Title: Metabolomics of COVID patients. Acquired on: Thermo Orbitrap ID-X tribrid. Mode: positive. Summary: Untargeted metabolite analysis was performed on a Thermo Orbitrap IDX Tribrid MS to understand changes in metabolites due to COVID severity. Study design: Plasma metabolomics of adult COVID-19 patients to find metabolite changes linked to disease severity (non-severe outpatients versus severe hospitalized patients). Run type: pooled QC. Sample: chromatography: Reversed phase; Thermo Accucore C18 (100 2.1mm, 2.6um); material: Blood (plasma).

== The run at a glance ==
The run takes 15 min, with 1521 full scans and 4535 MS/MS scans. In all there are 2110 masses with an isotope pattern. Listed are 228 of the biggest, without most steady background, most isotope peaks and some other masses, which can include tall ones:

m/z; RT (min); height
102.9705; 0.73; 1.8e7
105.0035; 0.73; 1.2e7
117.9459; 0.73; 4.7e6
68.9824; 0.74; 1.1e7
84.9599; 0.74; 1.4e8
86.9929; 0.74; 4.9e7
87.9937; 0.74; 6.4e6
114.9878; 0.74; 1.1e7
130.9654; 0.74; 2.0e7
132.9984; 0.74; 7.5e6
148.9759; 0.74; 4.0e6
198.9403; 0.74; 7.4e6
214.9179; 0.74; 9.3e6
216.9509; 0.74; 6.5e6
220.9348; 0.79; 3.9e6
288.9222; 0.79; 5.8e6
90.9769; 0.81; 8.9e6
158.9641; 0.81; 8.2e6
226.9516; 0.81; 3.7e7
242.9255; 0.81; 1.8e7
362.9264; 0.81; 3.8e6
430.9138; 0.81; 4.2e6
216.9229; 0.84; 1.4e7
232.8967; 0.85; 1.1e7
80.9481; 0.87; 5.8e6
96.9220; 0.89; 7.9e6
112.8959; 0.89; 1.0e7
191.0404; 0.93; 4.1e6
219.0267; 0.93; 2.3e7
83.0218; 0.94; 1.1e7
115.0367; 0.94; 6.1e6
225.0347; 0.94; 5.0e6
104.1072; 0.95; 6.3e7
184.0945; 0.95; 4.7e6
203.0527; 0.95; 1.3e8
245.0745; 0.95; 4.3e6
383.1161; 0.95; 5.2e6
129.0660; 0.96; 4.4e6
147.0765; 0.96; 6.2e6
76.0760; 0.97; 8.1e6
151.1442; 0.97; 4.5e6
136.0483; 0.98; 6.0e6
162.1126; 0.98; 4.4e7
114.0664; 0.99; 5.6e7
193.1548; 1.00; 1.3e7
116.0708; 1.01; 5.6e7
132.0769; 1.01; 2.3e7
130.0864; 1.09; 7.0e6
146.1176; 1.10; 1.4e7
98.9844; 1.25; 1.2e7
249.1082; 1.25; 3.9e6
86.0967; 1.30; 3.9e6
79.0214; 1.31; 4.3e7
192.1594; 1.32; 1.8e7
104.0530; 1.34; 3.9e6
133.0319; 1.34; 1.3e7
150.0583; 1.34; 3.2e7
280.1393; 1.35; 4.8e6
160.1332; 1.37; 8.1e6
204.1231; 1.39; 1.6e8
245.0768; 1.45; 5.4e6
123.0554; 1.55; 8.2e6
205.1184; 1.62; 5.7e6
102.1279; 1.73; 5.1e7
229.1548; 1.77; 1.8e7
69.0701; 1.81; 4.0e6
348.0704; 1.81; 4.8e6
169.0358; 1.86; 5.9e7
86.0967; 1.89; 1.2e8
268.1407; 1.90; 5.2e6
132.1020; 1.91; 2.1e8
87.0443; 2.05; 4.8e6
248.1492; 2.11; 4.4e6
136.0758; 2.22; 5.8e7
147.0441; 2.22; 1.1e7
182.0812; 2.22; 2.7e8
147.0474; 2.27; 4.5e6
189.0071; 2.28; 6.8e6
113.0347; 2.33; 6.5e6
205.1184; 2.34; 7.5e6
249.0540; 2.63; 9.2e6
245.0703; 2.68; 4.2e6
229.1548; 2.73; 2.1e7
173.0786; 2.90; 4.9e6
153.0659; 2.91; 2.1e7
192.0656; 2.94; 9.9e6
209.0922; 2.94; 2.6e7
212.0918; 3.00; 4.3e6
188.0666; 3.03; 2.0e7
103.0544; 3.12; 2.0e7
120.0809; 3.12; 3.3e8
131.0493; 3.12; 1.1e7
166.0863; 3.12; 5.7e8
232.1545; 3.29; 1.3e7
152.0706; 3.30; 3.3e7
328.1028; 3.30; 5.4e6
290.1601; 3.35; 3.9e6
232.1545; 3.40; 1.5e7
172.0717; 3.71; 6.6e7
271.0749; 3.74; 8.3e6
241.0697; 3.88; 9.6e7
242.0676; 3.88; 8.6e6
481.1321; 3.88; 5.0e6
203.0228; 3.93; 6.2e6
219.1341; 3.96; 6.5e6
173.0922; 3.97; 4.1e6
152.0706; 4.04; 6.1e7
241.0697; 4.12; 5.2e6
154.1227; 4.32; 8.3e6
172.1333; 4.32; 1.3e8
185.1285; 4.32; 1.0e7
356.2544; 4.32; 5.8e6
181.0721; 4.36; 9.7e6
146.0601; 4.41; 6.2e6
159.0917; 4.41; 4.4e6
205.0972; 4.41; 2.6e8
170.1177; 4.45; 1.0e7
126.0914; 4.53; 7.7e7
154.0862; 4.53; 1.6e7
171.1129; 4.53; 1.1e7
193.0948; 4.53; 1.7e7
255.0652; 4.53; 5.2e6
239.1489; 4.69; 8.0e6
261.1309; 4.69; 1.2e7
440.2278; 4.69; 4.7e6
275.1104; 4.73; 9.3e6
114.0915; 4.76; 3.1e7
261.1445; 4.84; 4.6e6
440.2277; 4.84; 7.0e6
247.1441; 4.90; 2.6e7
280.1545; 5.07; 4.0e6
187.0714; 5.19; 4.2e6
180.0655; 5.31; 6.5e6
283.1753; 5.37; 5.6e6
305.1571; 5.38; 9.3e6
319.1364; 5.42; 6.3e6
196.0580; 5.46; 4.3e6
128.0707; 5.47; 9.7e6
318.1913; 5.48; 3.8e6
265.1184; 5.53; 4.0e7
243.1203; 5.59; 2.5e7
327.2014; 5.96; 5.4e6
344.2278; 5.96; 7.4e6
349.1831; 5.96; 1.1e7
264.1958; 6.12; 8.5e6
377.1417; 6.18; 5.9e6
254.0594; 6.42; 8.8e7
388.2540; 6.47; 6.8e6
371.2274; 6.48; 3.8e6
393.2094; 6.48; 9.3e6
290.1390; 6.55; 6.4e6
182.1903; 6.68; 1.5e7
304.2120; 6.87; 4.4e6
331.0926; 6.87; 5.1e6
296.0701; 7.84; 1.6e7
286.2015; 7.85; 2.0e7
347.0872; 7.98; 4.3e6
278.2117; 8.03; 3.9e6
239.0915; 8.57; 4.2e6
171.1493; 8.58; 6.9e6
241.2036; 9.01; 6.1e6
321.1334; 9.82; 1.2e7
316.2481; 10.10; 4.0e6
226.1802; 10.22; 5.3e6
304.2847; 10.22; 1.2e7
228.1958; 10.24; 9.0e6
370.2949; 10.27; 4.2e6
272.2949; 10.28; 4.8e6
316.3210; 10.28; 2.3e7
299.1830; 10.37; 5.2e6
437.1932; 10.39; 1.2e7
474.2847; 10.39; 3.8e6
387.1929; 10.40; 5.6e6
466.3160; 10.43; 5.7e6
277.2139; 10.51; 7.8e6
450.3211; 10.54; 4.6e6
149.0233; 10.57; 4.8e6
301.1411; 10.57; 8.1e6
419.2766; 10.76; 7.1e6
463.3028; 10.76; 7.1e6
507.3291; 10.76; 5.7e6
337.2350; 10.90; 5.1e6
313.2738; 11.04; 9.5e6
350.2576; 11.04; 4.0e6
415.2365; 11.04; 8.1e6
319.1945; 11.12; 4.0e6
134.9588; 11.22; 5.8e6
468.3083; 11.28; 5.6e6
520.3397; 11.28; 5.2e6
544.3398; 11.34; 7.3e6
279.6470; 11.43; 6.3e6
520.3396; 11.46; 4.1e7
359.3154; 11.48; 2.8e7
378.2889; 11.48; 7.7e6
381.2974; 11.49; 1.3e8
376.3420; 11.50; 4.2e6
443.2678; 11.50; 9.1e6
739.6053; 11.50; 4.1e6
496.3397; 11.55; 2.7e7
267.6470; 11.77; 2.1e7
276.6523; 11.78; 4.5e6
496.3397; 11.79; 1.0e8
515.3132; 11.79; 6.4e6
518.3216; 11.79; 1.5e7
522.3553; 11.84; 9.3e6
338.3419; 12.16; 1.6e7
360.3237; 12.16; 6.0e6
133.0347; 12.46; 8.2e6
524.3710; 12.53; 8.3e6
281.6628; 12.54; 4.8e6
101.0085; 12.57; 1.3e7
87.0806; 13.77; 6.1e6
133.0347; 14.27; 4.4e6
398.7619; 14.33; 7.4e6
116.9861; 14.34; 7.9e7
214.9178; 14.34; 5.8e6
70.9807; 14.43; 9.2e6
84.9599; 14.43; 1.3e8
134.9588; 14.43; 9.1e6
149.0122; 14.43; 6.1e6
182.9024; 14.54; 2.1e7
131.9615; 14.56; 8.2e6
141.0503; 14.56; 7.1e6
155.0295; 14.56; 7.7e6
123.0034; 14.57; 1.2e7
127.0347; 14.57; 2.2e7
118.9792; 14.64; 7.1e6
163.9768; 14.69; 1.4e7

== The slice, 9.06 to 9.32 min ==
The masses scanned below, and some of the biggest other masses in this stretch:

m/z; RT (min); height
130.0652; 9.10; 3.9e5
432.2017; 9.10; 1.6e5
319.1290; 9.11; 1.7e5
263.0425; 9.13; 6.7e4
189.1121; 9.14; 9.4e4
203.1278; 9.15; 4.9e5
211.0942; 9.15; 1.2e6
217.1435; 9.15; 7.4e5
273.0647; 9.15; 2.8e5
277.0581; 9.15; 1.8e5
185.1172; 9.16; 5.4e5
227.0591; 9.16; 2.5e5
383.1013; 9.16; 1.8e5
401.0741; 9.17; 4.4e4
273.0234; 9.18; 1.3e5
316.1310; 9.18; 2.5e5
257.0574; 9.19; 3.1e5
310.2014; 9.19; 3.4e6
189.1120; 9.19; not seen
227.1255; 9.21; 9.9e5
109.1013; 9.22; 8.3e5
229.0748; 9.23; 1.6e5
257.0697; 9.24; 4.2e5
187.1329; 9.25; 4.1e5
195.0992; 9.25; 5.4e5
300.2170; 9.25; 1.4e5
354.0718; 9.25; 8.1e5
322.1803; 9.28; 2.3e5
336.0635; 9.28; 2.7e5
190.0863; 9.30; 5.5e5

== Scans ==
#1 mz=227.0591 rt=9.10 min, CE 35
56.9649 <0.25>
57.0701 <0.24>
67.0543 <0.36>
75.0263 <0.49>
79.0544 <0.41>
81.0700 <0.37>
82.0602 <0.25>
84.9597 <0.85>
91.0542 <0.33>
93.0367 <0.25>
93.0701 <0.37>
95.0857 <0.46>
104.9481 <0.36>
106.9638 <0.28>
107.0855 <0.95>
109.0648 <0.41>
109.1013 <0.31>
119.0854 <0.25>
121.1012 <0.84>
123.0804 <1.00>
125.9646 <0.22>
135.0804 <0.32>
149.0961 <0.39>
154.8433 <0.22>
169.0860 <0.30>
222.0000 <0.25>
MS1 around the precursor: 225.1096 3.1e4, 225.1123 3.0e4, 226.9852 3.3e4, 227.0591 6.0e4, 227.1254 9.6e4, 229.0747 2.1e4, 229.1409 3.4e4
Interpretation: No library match. No formula scored well. Fragments with one fitting formula: 149.0961 C10H13O+, 135.0804 C9H11O+, 123.0804 C8H11O+, 119.0854 C9H11+, 109.0648 C7H9O+, 107.0855 C8H11+, 95.0857 C7H11+, 93.0701 C7H9+, 91.0542 C7H7+, 81.0700 C6H9+, 79.0544 C6H7+, 67.0543 C5H7+, 57.0701 C4H9+. Often a marker: 91.0542 (benzyl or tropylium); isomers are possible. The spectrum may be mixed.

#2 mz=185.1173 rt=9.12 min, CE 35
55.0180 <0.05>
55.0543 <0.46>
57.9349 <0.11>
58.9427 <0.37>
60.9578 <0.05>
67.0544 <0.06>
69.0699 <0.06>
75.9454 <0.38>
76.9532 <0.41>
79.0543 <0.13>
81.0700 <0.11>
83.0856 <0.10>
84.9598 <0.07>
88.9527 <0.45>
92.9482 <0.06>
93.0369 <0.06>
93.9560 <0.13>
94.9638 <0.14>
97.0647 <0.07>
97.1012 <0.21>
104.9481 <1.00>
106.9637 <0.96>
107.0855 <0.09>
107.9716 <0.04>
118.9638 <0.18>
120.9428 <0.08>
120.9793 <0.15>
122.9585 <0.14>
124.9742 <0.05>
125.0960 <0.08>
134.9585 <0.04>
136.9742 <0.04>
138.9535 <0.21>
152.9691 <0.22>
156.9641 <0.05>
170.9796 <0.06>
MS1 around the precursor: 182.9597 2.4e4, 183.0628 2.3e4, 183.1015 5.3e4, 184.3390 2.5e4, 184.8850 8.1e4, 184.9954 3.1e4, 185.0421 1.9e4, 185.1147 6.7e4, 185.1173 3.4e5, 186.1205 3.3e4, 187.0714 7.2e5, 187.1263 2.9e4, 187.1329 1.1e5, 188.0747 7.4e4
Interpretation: Ion formula C10H17O3+; adduct and structure open. This ion alone may not settle the call. Much of the strong signal is not assigned to this ion.

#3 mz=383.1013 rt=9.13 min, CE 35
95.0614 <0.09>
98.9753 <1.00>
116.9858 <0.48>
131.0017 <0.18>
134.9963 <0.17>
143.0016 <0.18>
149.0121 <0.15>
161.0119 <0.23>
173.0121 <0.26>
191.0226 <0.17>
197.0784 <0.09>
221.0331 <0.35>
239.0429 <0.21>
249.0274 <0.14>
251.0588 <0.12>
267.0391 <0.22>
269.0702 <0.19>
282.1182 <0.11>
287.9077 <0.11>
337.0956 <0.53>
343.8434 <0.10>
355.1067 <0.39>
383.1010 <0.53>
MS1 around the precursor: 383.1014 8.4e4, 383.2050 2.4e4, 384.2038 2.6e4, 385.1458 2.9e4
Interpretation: Probably not a sample metabolite as such: calcium adduct ion, CaC16H23O8+.

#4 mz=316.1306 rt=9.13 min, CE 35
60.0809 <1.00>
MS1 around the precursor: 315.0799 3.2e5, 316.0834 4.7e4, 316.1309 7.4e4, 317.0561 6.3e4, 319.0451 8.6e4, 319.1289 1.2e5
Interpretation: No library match. Ranked ion formulas (unconfirmed): C14H23NO5P+, score 0.23. Fragments with one fitting formula: 60.0809 C3H10N+.

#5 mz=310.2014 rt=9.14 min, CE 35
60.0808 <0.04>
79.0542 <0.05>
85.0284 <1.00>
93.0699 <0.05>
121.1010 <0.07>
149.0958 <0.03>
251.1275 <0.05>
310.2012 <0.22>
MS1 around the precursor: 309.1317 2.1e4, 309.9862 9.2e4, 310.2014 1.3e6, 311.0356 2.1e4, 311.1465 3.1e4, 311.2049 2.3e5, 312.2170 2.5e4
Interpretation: [M+H]+ of CAR 10:3, C17H27NO4 (rule-based lipid annotation). Double-bond position and branching are not determined.
Fragment ions: 310.2012 = precursor; 251.1275 = C14H19O4+ loss of C3H9N; 121.1010 = C9H13+; 93.0699 = C7H9+; 85.0284 = C4H5O2+; 79.0542 = C6H7+

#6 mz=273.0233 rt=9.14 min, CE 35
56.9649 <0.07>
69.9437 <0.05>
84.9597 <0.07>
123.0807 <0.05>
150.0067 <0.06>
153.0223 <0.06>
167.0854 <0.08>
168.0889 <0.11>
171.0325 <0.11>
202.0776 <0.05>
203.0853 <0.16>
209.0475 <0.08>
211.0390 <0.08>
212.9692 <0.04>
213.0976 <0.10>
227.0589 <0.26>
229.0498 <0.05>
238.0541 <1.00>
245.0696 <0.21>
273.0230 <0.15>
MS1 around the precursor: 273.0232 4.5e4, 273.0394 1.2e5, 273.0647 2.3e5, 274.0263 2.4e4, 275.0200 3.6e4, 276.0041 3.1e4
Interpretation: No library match. No formula scored well. The spectrum may be mixed.

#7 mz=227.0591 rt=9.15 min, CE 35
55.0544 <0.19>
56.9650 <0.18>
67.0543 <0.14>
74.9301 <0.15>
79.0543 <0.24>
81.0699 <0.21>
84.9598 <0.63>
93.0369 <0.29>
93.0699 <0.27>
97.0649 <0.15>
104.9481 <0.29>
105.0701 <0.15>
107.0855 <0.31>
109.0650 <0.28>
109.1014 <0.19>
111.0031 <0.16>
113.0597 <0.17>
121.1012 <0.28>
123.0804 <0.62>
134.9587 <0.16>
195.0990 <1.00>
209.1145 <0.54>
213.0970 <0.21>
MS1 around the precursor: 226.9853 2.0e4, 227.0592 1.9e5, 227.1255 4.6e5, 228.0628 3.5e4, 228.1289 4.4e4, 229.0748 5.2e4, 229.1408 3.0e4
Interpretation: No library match. No formula scored well. Fragments with one fitting formula: 123.0804 C8H11O+, 113.0597 C6H9O2+, 109.0650 C7H9O+, 107.0855 C8H11+, 105.0701 C8H9+, 97.0649 C6H9O+, 93.0699 C7H9+, 81.0699 C6H9+, 79.0543 C6H7+, 67.0543 C5H7+, 55.0544 C4H7+. The spectrum may be mixed.

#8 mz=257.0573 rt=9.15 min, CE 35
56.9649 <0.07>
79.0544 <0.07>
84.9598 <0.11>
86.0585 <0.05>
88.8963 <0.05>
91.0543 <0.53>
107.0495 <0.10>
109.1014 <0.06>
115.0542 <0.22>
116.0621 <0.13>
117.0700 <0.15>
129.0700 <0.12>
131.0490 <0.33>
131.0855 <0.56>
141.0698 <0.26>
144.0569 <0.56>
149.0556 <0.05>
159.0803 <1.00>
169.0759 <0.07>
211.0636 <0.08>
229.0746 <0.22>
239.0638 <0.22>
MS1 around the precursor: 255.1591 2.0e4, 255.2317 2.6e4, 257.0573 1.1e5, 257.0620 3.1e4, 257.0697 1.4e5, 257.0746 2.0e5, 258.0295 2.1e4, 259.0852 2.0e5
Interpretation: Best ion formula, uncertain: C11H14O5P+. The spectrum may be mixed.
Fragment ions: 159.0803 = C11H11O+ loss of H3PO4; 144.0569 = C10H8O+•; 141.0698 = C11H9+; 131.0855 = C10H11+; 131.0490 = C9H7O+; 129.0700 = C10H9+; 117.0700 = C9H9+; 116.0621 = C9H8+•; 115.0542 = C9H7+; 109.1014 = C8H13+; 107.0495 = C7H7O+; 91.0543 = C7H7+; 79.0544 = C6H7+

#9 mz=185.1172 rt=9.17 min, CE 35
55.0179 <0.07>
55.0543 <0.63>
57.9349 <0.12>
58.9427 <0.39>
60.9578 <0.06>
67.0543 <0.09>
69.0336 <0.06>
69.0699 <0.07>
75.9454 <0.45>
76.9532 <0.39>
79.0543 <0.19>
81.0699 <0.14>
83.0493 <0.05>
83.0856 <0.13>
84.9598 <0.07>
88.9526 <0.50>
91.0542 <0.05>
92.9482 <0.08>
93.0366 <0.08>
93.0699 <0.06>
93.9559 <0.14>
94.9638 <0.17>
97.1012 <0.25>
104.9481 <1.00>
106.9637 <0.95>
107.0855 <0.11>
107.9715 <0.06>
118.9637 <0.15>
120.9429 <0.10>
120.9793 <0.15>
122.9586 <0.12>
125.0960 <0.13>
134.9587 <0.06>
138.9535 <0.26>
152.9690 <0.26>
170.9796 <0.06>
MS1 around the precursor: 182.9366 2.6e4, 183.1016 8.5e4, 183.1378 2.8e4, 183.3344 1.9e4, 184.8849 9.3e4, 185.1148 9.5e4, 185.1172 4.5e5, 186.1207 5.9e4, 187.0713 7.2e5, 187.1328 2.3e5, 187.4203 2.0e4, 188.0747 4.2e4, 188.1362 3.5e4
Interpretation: Ion formula C10H17O3+; adduct and structure open. This ion alone may not settle the call. Much of the strong signal is not assigned to this ion.

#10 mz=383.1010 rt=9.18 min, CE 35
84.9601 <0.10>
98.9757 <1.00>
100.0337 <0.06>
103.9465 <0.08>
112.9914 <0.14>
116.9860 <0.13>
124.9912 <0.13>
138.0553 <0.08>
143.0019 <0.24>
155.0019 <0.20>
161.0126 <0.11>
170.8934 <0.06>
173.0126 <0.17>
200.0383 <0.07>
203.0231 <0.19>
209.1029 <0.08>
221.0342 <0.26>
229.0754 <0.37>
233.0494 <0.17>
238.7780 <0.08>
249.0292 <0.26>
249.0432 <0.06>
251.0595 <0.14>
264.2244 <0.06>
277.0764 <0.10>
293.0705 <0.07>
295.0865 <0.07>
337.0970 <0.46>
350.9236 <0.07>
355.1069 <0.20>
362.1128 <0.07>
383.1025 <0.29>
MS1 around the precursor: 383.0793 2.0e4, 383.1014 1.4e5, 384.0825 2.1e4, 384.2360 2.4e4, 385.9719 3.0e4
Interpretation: Probably not a sample metabolite as such: calcium adduct ion, CaC16H23O8+.

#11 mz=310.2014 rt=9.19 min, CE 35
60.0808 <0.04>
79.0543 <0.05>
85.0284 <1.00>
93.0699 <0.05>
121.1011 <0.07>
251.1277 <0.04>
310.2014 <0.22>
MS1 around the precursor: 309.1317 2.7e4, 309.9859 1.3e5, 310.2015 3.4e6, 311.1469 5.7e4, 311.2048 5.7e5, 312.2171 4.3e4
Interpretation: Ion formula C17H28NO4+; adduct and structure open.
Fragment ions: 310.2014 = precursor; 251.1277 = C14H19O4+ loss of C3H9N; 121.1011 = C9H13+; 93.0699 = C7H9+; 85.0284 = C4H5O2+; 79.0543 = C6H7+

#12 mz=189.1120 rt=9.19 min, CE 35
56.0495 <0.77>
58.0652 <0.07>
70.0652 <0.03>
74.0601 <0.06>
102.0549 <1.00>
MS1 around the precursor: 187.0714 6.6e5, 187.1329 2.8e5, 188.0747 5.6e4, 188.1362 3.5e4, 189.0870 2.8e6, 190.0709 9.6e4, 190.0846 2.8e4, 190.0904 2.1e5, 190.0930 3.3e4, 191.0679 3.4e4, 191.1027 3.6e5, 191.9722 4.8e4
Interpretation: Best ion formula, uncertain: C9H17O4+. This ion alone may not settle the call. Much of the strong signal is not assigned to this ion.

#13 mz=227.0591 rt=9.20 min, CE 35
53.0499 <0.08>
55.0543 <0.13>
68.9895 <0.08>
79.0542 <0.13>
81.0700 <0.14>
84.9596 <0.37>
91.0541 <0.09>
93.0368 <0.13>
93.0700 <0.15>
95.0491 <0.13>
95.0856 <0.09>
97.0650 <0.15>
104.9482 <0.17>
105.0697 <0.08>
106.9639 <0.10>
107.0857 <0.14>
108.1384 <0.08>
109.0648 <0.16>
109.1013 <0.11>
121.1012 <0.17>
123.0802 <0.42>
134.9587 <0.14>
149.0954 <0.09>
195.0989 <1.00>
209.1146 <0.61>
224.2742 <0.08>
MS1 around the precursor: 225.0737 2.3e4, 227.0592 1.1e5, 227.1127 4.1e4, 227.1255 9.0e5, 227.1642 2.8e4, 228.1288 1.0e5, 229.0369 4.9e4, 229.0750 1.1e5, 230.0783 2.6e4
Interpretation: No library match. No formula scored well. Fragments with one fitting formula: 123.0802 C8H11O+, 109.0648 C7H9O+, 107.0857 C8H11+, 105.0697 C8H9+, 97.0650 C6H9O+, 95.0856 C7H11+, 95.0491 C6H7O+, 93.0700 C7H9+, 91.0541 C7H7+, 81.0700 C6H9+, 79.0542 C6H7+, 55.0543 C4H7+. The spectrum may be mixed.

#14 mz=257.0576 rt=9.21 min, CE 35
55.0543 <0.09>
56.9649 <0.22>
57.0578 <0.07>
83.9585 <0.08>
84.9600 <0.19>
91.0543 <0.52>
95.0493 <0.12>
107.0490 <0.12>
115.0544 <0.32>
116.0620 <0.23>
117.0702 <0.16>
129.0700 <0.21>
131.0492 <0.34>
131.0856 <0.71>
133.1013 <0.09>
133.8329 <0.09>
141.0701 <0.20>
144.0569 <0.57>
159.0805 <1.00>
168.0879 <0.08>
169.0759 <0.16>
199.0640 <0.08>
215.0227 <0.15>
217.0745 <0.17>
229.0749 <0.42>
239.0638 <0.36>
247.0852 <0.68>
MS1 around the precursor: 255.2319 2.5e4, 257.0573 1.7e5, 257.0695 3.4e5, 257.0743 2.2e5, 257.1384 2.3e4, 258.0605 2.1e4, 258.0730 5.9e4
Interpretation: Best ion formula, uncertain: C11H14O5P+. The spectrum may be mixed.
Fragment ions: 159.0805 = C11H11O+ loss of H3PO4; 144.0569 = C10H8O+•; 141.0701 = C11H9+; 133.1013 = C10H13+; 131.0856 = C10H11+; 131.0492 = C9H7O+; 129.0700 = C10H9+; 117.0702 = C9H9+; 116.0620 = C9H8+•; 115.0544 = C9H7+; 107.0490 = C7H7O+; 95.0493 = C6H7O+; 91.0543 = C7H7+; 55.0543 = C4H7+

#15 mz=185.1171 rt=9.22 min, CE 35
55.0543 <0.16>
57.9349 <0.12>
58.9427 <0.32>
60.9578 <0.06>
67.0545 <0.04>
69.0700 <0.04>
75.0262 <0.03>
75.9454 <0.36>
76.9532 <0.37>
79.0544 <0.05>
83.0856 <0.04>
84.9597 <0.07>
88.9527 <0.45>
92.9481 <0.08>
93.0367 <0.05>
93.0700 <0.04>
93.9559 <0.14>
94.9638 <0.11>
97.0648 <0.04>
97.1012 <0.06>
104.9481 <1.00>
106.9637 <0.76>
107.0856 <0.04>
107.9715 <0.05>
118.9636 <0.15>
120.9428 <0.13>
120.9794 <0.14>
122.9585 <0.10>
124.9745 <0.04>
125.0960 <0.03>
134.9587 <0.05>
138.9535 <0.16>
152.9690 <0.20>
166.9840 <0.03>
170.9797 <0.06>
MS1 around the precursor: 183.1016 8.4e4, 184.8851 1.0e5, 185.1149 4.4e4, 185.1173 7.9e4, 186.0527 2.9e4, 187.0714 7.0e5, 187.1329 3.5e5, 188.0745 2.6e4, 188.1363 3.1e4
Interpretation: Ion formula C10H17O3+; adduct and structure open. This ion alone may not settle the call. Much of the strong signal is not assigned to this ion. The spectrum may be mixed.

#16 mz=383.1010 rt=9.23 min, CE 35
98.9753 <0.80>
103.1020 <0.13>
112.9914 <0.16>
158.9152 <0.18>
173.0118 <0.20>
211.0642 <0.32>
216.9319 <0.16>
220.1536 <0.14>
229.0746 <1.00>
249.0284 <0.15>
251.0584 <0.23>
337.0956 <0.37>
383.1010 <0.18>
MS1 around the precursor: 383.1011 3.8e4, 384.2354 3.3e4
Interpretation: Probably not a sample metabolite as such: calcium adduct ion, CaC16H23O8+. A better scan would help confirm this.

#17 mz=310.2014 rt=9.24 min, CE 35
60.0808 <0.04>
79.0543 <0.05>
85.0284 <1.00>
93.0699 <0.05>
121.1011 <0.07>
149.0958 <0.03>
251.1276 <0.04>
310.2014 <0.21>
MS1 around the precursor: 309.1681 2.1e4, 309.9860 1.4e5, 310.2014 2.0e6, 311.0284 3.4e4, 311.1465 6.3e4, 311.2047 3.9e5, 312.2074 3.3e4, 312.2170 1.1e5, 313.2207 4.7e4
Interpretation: Ion formula C17H28NO4+; adduct and structure open.
Fragment ions: 310.2014 = precursor; 251.1276 = C14H19O4+ loss of C3H9N; 121.1011 = C9H13+; 93.0699 = C7H9+; 85.0284 = C4H5O2+; 79.0543 = C6H7+; 60.0808 = C3H10N+

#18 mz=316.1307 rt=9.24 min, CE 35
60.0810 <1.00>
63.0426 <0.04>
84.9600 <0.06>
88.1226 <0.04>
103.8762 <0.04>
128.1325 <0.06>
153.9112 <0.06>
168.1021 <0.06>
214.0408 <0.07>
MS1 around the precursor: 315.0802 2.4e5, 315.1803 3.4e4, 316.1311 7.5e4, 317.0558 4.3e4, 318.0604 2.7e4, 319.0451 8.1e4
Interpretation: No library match. Ranked ion formulas (unconfirmed): C14H23NO5P+, score 0.51. The first would be C14H22NO5P as [M+H]+. Under C14H23NO5P+: assigned product ions: 168.1021 C9H14NO2+, 60.0810 C3H10N+.

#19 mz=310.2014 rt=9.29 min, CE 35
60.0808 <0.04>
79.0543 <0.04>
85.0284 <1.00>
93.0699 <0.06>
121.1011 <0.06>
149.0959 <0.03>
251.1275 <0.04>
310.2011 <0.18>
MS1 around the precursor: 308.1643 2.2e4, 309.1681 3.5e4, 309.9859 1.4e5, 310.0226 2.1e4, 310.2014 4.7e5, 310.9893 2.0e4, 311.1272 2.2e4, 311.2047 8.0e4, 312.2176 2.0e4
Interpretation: Ion formula C17H28NO4+; adduct and structure open.
Fragment ions: 310.2011 = precursor; 251.1275 = C14H19O4+ loss of C3H9N; 121.1011 = C9H13+; 93.0699 = C7H9+; 85.0284 = C4H5O2+; 79.0543 = C6H7+; 60.0808 = C3H10N+

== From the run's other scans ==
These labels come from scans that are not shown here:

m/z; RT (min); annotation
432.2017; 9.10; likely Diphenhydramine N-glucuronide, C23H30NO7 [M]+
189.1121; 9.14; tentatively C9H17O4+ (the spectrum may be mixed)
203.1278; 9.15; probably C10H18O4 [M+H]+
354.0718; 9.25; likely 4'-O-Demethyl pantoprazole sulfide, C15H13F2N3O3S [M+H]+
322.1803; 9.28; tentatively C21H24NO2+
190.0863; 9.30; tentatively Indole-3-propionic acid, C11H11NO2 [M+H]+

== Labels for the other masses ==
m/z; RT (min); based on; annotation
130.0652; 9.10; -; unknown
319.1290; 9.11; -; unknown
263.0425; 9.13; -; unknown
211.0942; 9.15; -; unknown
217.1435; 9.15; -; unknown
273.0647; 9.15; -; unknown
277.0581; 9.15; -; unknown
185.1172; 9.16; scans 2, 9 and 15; probably C10H17O3+ (the spectrum may be mixed)
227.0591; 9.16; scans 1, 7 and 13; unknown
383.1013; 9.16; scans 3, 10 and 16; probably a calcium adduct ion
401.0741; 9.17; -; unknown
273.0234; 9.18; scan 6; unknown
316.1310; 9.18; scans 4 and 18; unknown
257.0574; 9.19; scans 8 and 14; tentatively C11H14O5P+ (the spectrum may be mixed)
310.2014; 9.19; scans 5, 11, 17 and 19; CAR 10:3, C17H27NO4 [M+H]+
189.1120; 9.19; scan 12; tentatively C9H17O4+ (the spectrum may be mixed) (not in the survey scan, so doubtful)
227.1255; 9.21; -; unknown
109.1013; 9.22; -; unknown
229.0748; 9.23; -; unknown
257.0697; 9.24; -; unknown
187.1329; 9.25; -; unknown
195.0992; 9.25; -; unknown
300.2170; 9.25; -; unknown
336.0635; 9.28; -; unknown